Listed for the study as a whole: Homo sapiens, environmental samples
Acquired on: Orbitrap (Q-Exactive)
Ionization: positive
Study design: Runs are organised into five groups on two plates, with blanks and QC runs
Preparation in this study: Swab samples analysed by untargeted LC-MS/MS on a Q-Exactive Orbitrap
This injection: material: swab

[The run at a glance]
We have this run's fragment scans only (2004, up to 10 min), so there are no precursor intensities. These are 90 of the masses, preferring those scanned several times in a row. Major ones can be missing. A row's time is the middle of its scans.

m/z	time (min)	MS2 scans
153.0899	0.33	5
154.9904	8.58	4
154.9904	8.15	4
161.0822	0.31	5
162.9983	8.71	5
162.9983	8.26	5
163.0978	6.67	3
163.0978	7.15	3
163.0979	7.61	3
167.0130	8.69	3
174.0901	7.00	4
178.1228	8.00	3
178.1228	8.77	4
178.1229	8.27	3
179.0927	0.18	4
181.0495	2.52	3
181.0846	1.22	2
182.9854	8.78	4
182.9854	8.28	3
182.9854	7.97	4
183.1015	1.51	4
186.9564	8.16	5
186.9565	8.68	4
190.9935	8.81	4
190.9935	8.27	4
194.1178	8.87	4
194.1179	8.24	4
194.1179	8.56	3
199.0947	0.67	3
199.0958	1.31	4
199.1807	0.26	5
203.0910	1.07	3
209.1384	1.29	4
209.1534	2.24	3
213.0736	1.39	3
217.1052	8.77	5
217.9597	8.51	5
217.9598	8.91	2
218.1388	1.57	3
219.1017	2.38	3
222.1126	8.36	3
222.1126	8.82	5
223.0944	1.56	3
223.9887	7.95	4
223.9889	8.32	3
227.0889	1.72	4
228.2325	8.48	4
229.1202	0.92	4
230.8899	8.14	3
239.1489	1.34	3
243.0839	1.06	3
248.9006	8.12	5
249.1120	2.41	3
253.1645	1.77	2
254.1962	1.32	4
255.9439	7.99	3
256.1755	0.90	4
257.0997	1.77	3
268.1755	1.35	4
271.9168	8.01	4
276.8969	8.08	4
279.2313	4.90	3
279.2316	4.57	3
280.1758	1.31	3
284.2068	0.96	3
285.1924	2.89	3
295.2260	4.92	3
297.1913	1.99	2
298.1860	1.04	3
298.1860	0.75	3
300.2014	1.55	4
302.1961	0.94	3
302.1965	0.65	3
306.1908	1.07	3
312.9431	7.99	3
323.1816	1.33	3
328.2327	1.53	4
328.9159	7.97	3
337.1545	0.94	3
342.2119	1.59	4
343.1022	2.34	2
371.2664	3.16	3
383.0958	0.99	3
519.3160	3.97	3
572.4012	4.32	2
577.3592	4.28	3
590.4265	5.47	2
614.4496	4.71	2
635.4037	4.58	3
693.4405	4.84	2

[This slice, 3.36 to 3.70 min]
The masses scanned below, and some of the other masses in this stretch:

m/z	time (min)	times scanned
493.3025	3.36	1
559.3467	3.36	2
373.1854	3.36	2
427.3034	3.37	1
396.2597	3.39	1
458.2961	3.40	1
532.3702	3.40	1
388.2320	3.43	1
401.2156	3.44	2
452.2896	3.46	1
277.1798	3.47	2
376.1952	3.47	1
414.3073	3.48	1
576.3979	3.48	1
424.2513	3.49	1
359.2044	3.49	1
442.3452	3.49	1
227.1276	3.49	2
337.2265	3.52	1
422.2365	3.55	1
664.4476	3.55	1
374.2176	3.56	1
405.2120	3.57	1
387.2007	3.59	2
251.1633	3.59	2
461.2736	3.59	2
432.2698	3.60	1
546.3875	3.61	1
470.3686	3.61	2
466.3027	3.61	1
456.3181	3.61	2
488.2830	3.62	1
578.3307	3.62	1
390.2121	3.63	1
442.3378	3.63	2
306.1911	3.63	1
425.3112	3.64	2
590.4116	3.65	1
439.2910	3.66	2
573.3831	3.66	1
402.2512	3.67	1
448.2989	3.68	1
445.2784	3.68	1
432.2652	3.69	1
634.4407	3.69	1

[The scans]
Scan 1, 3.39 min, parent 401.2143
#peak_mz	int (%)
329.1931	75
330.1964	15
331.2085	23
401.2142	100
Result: Ion formula probably C18H34NaO8+. (p = 0.57).
Assigned peaks: 401.2142: C18H34NaO8+ precursor | 331.2085: C15H32NaO6+ | 329.1931: C15H30NaO6+

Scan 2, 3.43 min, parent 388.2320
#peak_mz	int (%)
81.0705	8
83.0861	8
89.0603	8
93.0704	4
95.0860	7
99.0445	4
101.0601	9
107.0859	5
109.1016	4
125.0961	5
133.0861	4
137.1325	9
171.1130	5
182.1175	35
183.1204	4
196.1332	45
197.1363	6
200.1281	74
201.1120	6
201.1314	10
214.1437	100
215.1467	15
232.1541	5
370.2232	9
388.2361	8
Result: Formula C19H33NO7 ([M+H]+), rings plus double bonds: 4. No structure assigned.
Assigned peaks: 388.2361: C19H34NO7+ precursor | 370.2232: C19H32NO6+ | 232.1541: C11H22NO4+ | 214.1437: C11H20NO3+ | 201.1120: C10H17O4+ | 200.1281: C10H18NO3+ | 196.1332: C11H18NO2+ | 182.1175: C10H16NO2+ | 137.1325: C10H17+ | 125.0961: C8H13O+ | 109.1016: C8H13+ | 107.0859: C8H11+ | 101.0601: C5H9O2+ | 99.0445: C5H7O2+ | 95.0860: C7H11+ | 93.0704: C7H9+ | 89.0603: C4H9O2+ | 83.0861: C6H11+ | 81.0705: C6H9+

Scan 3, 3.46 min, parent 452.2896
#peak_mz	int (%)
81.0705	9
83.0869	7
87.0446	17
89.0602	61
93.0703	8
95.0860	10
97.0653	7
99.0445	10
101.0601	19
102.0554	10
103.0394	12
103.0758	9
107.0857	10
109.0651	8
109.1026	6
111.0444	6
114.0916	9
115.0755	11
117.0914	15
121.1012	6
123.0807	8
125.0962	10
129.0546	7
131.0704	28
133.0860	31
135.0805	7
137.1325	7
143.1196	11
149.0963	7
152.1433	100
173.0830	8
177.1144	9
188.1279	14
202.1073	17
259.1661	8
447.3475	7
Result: Small ions: 152.1433 C10H18N+, 137.1325 C10H17+, 121.1012 C9H13+, 107.0857 C8H11+, 103.0758 C5H11O2+, 103.0394 C4H7O3+, 102.0554 C4H8NO2+, 101.0601 C5H9O2+, 99.0445 C5H7O2+, 97.0653 C6H9O+, 95.0860 C7H11+, 93.0703 C7H9+, 89.0602 C4H9O2+, 87.0446 C4H7O2+, 81.0705 C6H9+. Often a marker: 89.0602 (polyethylene glycol unit); isomers are possible.

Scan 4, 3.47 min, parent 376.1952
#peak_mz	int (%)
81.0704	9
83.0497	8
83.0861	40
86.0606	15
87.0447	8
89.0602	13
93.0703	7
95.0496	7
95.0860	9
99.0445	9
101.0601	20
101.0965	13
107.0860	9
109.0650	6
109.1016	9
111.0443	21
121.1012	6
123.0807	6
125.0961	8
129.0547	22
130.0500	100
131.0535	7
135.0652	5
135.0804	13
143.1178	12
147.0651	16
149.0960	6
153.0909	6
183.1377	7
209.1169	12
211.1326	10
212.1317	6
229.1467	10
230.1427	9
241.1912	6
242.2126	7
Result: Ion formula probably C17H30NO8+. (p = 0.65).
Assigned peaks: 242.2126: C14H28NO2+ | 229.1467: C15H19NO+• | 211.1326: C12H19O3+ | 209.1169: C12H17O3+ | 183.1377: C11H19O2+ | 153.0909: C9H13O2+ | 149.0960: C10H13O+ | 147.0651: C6H11O4+ | 135.0804: C9H11O+ | 135.0652: C5H11O4+ | 130.0500: C5H8NO3+ | 129.0547: C6H9O3+ | 125.0961: C8H13O+ | 123.0807: C8H11O+ | 121.1012: C9H13+ | 111.0443: C6H7O2+ | 109.1016: C8H13+ | 109.0650: C7H9O+ | 107.0860: C8H11+ | 101.0965: C6H13O+ | 101.0601: C5H9O2+ | 99.0445: C5H7O2+ | 95.0860: C7H11+ | 95.0496: C6H7O+ | 93.0703: C7H9+ | 89.0602: C4H9O2+ | 87.0447: C4H7O2+ | 86.0606: C4H8NO+ | 83.0861: C6H11+ | 83.0497: C5H7O+ | 81.0704: C6H9+

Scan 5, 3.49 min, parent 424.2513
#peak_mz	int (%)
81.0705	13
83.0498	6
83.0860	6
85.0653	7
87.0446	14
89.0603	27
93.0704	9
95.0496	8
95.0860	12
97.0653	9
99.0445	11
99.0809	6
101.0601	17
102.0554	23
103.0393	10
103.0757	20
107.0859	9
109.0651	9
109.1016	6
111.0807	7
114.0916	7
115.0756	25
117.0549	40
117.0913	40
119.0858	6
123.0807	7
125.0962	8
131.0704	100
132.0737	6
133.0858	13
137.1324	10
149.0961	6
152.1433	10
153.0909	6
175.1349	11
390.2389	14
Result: Small ions: 152.1433 C10H18N+, 137.1324 C10H17+, 119.0858 C9H11+, 117.0549 C5H9O3+, 109.1016 C8H13+, 107.0859 C8H11+, 103.0393 C4H7O3+, 102.0554 C4H8NO2+, 99.0809 C6H11O+, 99.0445 C5H7O2+, 97.0653 C6H9O+, 95.0860 C7H11+, 95.0496 C6H7O+, 93.0704 C7H9+, 89.0603 C4H9O2+, 87.0446 C4H7O2+, 85.0653 C5H9O+, 83.0860 C6H11+, 83.0498 C5H7O+, 81.0705 C6H9+. Often a marker: 89.0603 (polyethylene glycol unit); isomers are possible.

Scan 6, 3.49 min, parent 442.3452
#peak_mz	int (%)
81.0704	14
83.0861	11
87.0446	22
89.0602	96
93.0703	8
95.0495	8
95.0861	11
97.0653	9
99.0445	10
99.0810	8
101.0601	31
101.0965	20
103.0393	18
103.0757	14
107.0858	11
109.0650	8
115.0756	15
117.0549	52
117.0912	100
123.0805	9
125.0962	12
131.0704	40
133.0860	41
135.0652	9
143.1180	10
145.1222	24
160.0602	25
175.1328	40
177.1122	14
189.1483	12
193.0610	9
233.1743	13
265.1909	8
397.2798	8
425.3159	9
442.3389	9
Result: Small ions: 117.0549 C5H9O3+, 107.0858 C8H11+, 103.0393 C4H7O3+, 101.0965 C6H13O+, 101.0601 C5H9O2+, 99.0810 C6H11O+, 99.0445 C5H7O2+, 97.0653 C6H9O+, 95.0861 C7H11+, 95.0495 C6H7O+, 93.0703 C7H9+, 89.0602 C4H9O2+, 87.0446 C4H7O2+, 83.0861 C6H11+, 81.0704 C6H9+. Often a marker: 89.0602 (polyethylene glycol unit); isomers are possible.

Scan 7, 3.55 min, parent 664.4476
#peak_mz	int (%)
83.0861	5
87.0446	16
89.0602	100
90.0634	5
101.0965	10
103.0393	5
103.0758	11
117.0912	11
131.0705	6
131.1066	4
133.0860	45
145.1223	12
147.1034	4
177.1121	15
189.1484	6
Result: Likely formula C30H62O14 ([M+NH4]+, ion C30H66NO14+). (p = 0.95). Class: Organooxygen compounds.
Assigned peaks: 189.1484: C10H21O3+ | 145.1223: C8H17O2+ | 131.1066: C7H15O2+ | 131.0705: C6H11O3+ | 117.0912: C6H13O2+ | 103.0758: C5H11O2+ | 103.0393: C4H7O3+ | 101.0965: C6H13O+ | 89.0602: C4H9O2+ | 87.0446: C4H7O2+ | 83.0861: C6H11+
Structure candidates for C30H62O14 [M+NH4]+, most likely first: CCCCOCCOCCOCCOCCOCCOCCOCCOCCOCCOCCOCCOCCOCCO (in silico) 0.19 | CC(C)COCCOCCOCCOCCOCCOCCOCCOCCOCCOCCOCCOCCOCCO 0.05 | none of these 0.76

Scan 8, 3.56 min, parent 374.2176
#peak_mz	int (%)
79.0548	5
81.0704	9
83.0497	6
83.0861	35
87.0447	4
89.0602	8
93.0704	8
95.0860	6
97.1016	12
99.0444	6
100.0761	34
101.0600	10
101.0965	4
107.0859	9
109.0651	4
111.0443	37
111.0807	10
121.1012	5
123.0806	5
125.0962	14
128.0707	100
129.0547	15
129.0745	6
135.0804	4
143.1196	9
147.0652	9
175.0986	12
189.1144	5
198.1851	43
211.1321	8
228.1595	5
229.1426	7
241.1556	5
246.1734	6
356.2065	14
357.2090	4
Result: Formula C18H31NO7 ([M+H]+), rings plus double bonds: 4. No structure assigned.
Assigned peaks: 356.2065: C18H30NO6+ | 228.1595: C12H22NO3+ | 198.1851: C12H24NO+ | 175.0986: C11H13NO+• | 147.0652: C6H11O4+ | 135.0804: C9H11O+ | 129.0547: C6H9O3+ | 128.0707: C6H10NO2+ | 125.0962: C8H13O+ | 123.0806: C8H11O+ | 121.1012: C9H13+ | 111.0807: C7H11O+ | 111.0443: C6H7O2+ | 109.0651: C7H9O+ | 107.0859: C8H11+ | 101.0965: C6H13O+ | 101.0600: C5H9O2+ | 100.0761: C5H10NO+ | 99.0444: C5H7O2+ | 97.1016: C7H13+ | 95.0860: C7H11+ | 93.0704: C7H9+ | 89.0602: C4H9O2+ | 87.0447: C4H7O2+ | 83.0861: C6H11+ | 83.0497: C5H7O+ | 81.0704: C6H9+ | 79.0548: C6H7+

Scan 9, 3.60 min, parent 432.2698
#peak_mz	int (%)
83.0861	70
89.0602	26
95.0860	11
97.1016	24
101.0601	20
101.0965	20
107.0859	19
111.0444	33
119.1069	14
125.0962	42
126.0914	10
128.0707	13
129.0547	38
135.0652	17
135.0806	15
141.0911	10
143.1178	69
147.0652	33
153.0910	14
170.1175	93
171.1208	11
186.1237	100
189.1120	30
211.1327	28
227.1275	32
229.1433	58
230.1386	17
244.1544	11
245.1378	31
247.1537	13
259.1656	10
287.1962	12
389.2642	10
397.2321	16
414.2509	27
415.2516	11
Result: Candidate ion formulas, none certain: C20H38N3O7+ 0.13. Losses from the precursor: H2O + NH3 to 397.2321, HNCO to 389.2642. Small ions: 119.1069 C6H15O2+, 107.0859 C8H11+, 101.0965 C6H13O+, 101.0601 C5H9O2+, 97.1016 C7H13+, 95.0860 C7H11+, 89.0602 C4H9O2+, 83.0861 C6H11+. Often a marker: 89.0602 (polyethylene glycol unit); isomers are possible.

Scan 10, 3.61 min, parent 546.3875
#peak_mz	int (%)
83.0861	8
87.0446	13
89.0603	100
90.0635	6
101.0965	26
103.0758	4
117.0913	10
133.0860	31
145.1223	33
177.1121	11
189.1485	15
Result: Small ions: 101.0965 C6H13O+, 89.0603 C4H9O2+, 87.0446 C4H7O2+, 83.0861 C6H11+. Often a marker: 89.0603 (polyethylene glycol unit); isomers are possible.

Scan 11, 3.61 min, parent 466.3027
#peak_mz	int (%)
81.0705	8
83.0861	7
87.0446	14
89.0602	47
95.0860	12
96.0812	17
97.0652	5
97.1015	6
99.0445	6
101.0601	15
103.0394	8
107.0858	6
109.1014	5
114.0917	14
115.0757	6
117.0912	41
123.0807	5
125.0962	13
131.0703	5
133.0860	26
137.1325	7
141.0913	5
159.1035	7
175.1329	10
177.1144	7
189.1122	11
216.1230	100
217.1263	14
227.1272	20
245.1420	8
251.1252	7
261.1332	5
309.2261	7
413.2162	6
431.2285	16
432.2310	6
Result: Candidate ion formulas, none certain: C22H44NO9+ 0.26. Small ions: 137.1325 C10H17+, 109.1014 C8H13+, 107.0858 C8H11+, 103.0394 C4H7O3+, 101.0601 C5H9O2+, 99.0445 C5H7O2+, 97.1015 C7H13+, 97.0652 C6H9O+, 96.0812 C6H10N+, 95.0860 C7H11+, 89.0602 C4H9O2+, 87.0446 C4H7O2+, 83.0861 C6H11+, 81.0705 C6H9+. Often a marker: 89.0602 (polyethylene glycol unit); isomers are possible.

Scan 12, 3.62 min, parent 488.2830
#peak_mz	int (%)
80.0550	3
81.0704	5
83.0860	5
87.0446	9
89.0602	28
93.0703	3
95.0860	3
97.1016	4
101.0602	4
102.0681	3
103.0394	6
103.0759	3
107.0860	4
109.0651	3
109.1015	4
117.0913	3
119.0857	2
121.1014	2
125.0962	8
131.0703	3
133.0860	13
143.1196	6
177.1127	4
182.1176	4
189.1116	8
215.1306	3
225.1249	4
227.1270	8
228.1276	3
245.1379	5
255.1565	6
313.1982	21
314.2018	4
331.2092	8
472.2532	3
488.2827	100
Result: Small ions: 121.1014 C9H13+, 119.0857 C9H11+, 109.1015 C8H13+, 107.0860 C8H11+, 103.0759 C5H11O2+, 103.0394 C4H7O3+, 101.0602 C5H9O2+, 97.1016 C7H13+, 95.0860 C7H11+, 93.0703 C7H9+, 89.0602 C4H9O2+, 87.0446 C4H7O2+, 83.0860 C6H11+, 81.0704 C6H9+. Often a marker: 89.0602 (polyethylene glycol unit); isomers are possible.

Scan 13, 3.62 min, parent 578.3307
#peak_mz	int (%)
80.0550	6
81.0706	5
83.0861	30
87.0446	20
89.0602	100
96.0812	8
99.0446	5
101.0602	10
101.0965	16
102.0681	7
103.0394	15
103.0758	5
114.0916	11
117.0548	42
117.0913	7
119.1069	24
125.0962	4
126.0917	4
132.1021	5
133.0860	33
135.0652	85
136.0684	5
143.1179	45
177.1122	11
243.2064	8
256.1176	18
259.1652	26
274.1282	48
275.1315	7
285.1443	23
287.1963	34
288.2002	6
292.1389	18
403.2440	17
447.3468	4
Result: Small ions: 119.1069 C6H15O2+, 117.0548 C5H9O3+, 103.0758 C5H11O2+, 103.0394 C4H7O3+, 101.0965 C6H13O+, 101.0602 C5H9O2+, 99.0446 C5H7O2+, 96.0812 C6H10N+, 89.0602 C4H9O2+, 87.0446 C4H7O2+, 83.0861 C6H11+. Often a marker: 89.0602 (polyethylene glycol unit); isomers are possible.

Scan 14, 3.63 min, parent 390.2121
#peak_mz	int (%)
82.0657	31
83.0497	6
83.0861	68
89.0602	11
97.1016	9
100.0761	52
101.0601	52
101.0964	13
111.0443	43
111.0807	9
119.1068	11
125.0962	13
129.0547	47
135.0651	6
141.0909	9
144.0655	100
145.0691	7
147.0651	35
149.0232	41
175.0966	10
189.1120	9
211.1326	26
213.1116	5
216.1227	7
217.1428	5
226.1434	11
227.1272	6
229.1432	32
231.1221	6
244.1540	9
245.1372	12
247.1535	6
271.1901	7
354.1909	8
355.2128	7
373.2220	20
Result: Likely formula C18H31NO8 ([M+H]+, ion C18H32NO8+). (p = 0.80).
Assigned peaks: 354.1909: C18H28NO6+ | 271.1901: C15H27O4+ | 247.1535: C12H23O5+ | 244.1540: C12H22NO4+ | 231.1221: C11H19O5+ | 229.1432: C12H21O4+ | 227.1272: C12H19O4+ | 226.1434: C12H20NO3+ | 217.1428: C11H21O4+ | 216.1227: C10H18NO4+ | 213.1116: C11H17O4+ | 211.1326: C12H19O3+ | 189.1120: C9H17O4+ | 175.0966: C8H15O4+ | 149.0232: C8H5O3+ | 147.0651: C6H11O4+ | 144.0655: C6H10NO3+ | 141.0909: C8H13O2+ | 135.0651: C5H11O4+ | 129.0547: C6H9O3+ | 125.0962: C8H13O+ | 119.1068: C6H15O2+ | 111.0807: C7H11O+ | 111.0443: C6H7O2+ | 101.0964: C6H13O+ | 101.0601: C5H9O2+ | 100.0761: C5H10NO+ | 97.1016: C7H13+ | 89.0602: C4H9O2+ | 83.0861: C6H11+ | 83.0497: C5H7O+ | 82.0657: C5H8N+

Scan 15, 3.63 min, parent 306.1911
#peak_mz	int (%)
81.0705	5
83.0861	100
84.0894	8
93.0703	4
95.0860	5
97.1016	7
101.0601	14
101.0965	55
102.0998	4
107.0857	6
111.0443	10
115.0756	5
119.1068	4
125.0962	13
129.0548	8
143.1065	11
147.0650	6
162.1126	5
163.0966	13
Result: Likely formula C14H24O6 ([M+NH4]+, ion C14H28NO6+). (p = 0.97).
Assigned peaks: 163.0966: C7H15O4+ | 162.1126: C7H16NO3+ | 147.0650: C6H11O4+ | 143.1065: C8H15O2+ | 129.0548: C6H9O3+ | 125.0962: C8H13O+ | 119.1068: C6H15O2+ | 115.0756: C6H11O2+ | 111.0443: C6H7O2+ | 107.0857: C8H11+ | 101.0965: C6H13O+ | 101.0601: C5H9O2+ | 97.1016: C7H13+ | 95.0860: C7H11+ | 93.0703: C7H9+ | 83.0861: C6H11+ | 81.0705: C6H9+

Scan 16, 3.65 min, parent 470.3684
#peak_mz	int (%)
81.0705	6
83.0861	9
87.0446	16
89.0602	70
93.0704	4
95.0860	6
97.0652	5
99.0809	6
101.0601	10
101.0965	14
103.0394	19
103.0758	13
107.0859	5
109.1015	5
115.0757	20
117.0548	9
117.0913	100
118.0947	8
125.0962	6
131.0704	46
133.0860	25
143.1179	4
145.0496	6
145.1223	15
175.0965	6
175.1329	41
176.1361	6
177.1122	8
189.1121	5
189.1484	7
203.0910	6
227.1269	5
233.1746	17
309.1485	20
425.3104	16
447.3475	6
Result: Likely formula C23H48O8 ([M+NH4]+, ion C23H52NO8+). (p = 0.76).
Assigned peaks: 425.3104: C21H45O8+ | 233.1746: C12H25O4+ | 203.0910: C9H15O5+ | 189.1484: C10H21O3+ | 189.1121: C9H17O4+ | 175.1329: C9H19O3+ | 175.0965: C8H15O4+ | 145.1223: C8H17O2+ | 145.0496: C6H9O4+ | 131.0704: C6H11O3+ | 125.0962: C8H13O+ | 117.0913: C6H13O2+ | 117.0548: C5H9O3+ | 115.0757: C6H11O2+ | 109.1015: C8H13+ | 107.0859: C8H11+ | 103.0758: C5H11O2+ | 103.0394: C4H7O3+ | 101.0965: C6H13O+ | 101.0601: C5H9O2+ | 99.0809: C6H11O+ | 97.0652: C6H9O+ | 95.0860: C7H11+ | 93.0704: C7H9+ | 89.0602: C4H9O2+ | 87.0446: C4H7O2+ | 83.0861: C6H11+ | 81.0705: C6H9+
Structure candidates for C23H48O8 [M+NH4]+, most likely first: CCOCC(C)OCC(C)OCC(C)OCC(C)OCC(C)OCC(C)OCC(C)O 0.37 | CCOC(C)COC(C)COC(C)COC(C)COC(C)COC(C)COC(C)CO 0.09 | none of these 0.54

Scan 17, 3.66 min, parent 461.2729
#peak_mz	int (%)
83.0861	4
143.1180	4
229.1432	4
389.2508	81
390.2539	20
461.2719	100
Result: [M+Na]+ of C21H42O9; a weak lead is CCCCCCOCCOCCOCCOCCOCCOCCOCCC(=O)O or something close to it. (p = 0.51). Class: Carboxylic acids and derivatives.
Assigned peaks: 461.2719: C21H42NaO9+ precursor | 389.2508: C18H38NaO7+ | 229.1432: C12H21O4+ | 83.0861: C6H11+
Structure candidates for C21H42O9 [M+Na]+, most likely first: CCCCCCOCCOCCOCCOCCOCCOCCOCCC(=O)O 0.38 | CC(O)COC(C)COC(C)COC(C)COC(C)COC(C)COCCC(=O)O 0.17 | CC(O)COC(C)COC(C)COC(C)COC(C)COC(C)COC(C)C(=O)O (in silico) 0.03 | none of these 0.42

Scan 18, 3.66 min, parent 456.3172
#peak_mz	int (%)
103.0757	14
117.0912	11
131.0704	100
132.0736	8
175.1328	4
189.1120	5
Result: Appears at about the same time as scan 17, and together they fit one molecule, C21H42O9, as [M+Na]+ there and [M+NH4]+ here. That would make the ion C21H46NO9+.
Assigned peaks: 189.1120: C9H17O4+ | 175.1328: C9H19O3+ | 131.0704: C6H11O3+ | 117.0912: C6H13O2+ | 103.0757: C5H11O2+
Structure candidates for C21H42O9 [M+NH4]+, most likely first: CC(O)COC(C)COC(C)COC(C)COC(C)COC(C)COC(C)C(=O)O (in silico) 0.19 | CC(O)COC(C)COC(C)COC(C)COC(C)COC(C)COCCC(=O)O 0.08 | none of these 0.73

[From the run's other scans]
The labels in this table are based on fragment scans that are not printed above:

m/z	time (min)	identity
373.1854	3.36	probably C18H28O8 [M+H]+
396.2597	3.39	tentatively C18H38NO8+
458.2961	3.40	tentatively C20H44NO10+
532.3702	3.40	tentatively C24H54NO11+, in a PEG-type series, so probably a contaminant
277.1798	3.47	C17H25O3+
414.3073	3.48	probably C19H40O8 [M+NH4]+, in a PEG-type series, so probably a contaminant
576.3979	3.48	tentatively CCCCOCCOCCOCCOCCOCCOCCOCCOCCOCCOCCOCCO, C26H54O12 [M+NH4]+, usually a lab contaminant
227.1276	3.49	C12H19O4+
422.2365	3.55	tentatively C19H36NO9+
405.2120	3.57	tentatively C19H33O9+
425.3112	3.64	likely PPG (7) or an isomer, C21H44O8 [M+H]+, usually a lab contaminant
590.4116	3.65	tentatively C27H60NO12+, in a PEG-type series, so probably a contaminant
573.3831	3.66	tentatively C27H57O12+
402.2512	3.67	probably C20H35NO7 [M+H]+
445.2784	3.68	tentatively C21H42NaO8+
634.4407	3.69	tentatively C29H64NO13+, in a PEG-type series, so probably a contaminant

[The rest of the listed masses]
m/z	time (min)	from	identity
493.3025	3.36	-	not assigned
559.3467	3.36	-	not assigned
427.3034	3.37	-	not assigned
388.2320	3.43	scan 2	probably C19H33NO7 [M+H]+
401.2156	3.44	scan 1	tentatively C18H34NaO8+
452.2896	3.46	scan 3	not assigned
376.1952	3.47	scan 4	tentatively C17H30NO8+
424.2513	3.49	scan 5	not assigned
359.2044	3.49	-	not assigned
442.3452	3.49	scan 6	not assigned
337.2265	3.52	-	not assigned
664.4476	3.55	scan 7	probably C30H62O14 [M+NH4]+, in a PEG-type series, so probably a contaminant
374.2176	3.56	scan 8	probably C18H31NO7 [M+H]+
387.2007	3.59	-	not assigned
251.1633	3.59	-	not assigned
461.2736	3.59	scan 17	tentatively CCCCCCOCCOCCOCCOCCOCCOCCOCCC(=O)O or an isomer, C21H42O9 [M+Na]+, usually a lab contaminant
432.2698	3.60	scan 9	not assigned
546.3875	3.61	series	probably an ethoxylated polymer, in a series 44.026 Da apart in neutral mass
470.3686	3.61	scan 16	probably C23H48O8 [M+NH4]+
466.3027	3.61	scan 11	not assigned
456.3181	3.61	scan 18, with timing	probably [M+NH4]+ of the molecule that gives 461.2736 (tentatively CCCCCCOCCOCCOCCOCCOCCOCCOCCC(=O)O or an isomer), usually a lab contaminant
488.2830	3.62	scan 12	not assigned
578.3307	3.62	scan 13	not assigned
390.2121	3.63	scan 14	probably C18H31NO8 [M+H]+
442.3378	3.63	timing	probably [M+NH4]+ of the molecule that gives 425.3112 (likely PPG (7) or an isomer), usually a lab contaminant
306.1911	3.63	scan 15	probably C14H24O6 [M+NH4]+
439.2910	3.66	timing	probably [M+H]+ of the molecule that gives 461.2736 (tentatively CCCCCCOCCOCCOCCOCCOCCOCCOCCC(=O)O or an isomer), usually a lab contaminant
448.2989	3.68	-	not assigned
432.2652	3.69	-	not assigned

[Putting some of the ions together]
- At 3.59 min, 3 masses probably come from one molecule, tentatively CCCCCCOCCOCCOCCOCCOCCOCCOCCC(=O)O or an isomer (C21H42O9), usually a lab contaminant: 461.2736 [M+Na]+, 439.2910 [M+H]+ and 456.3181 [M+NH4]+.
- At 3.64 min, 2 masses probably come from one molecule, likely PPG (7) or an isomer (C21H44O8), usually a lab contaminant: 425.3112 [M+H]+ and 442.3378 [M+NH4]+.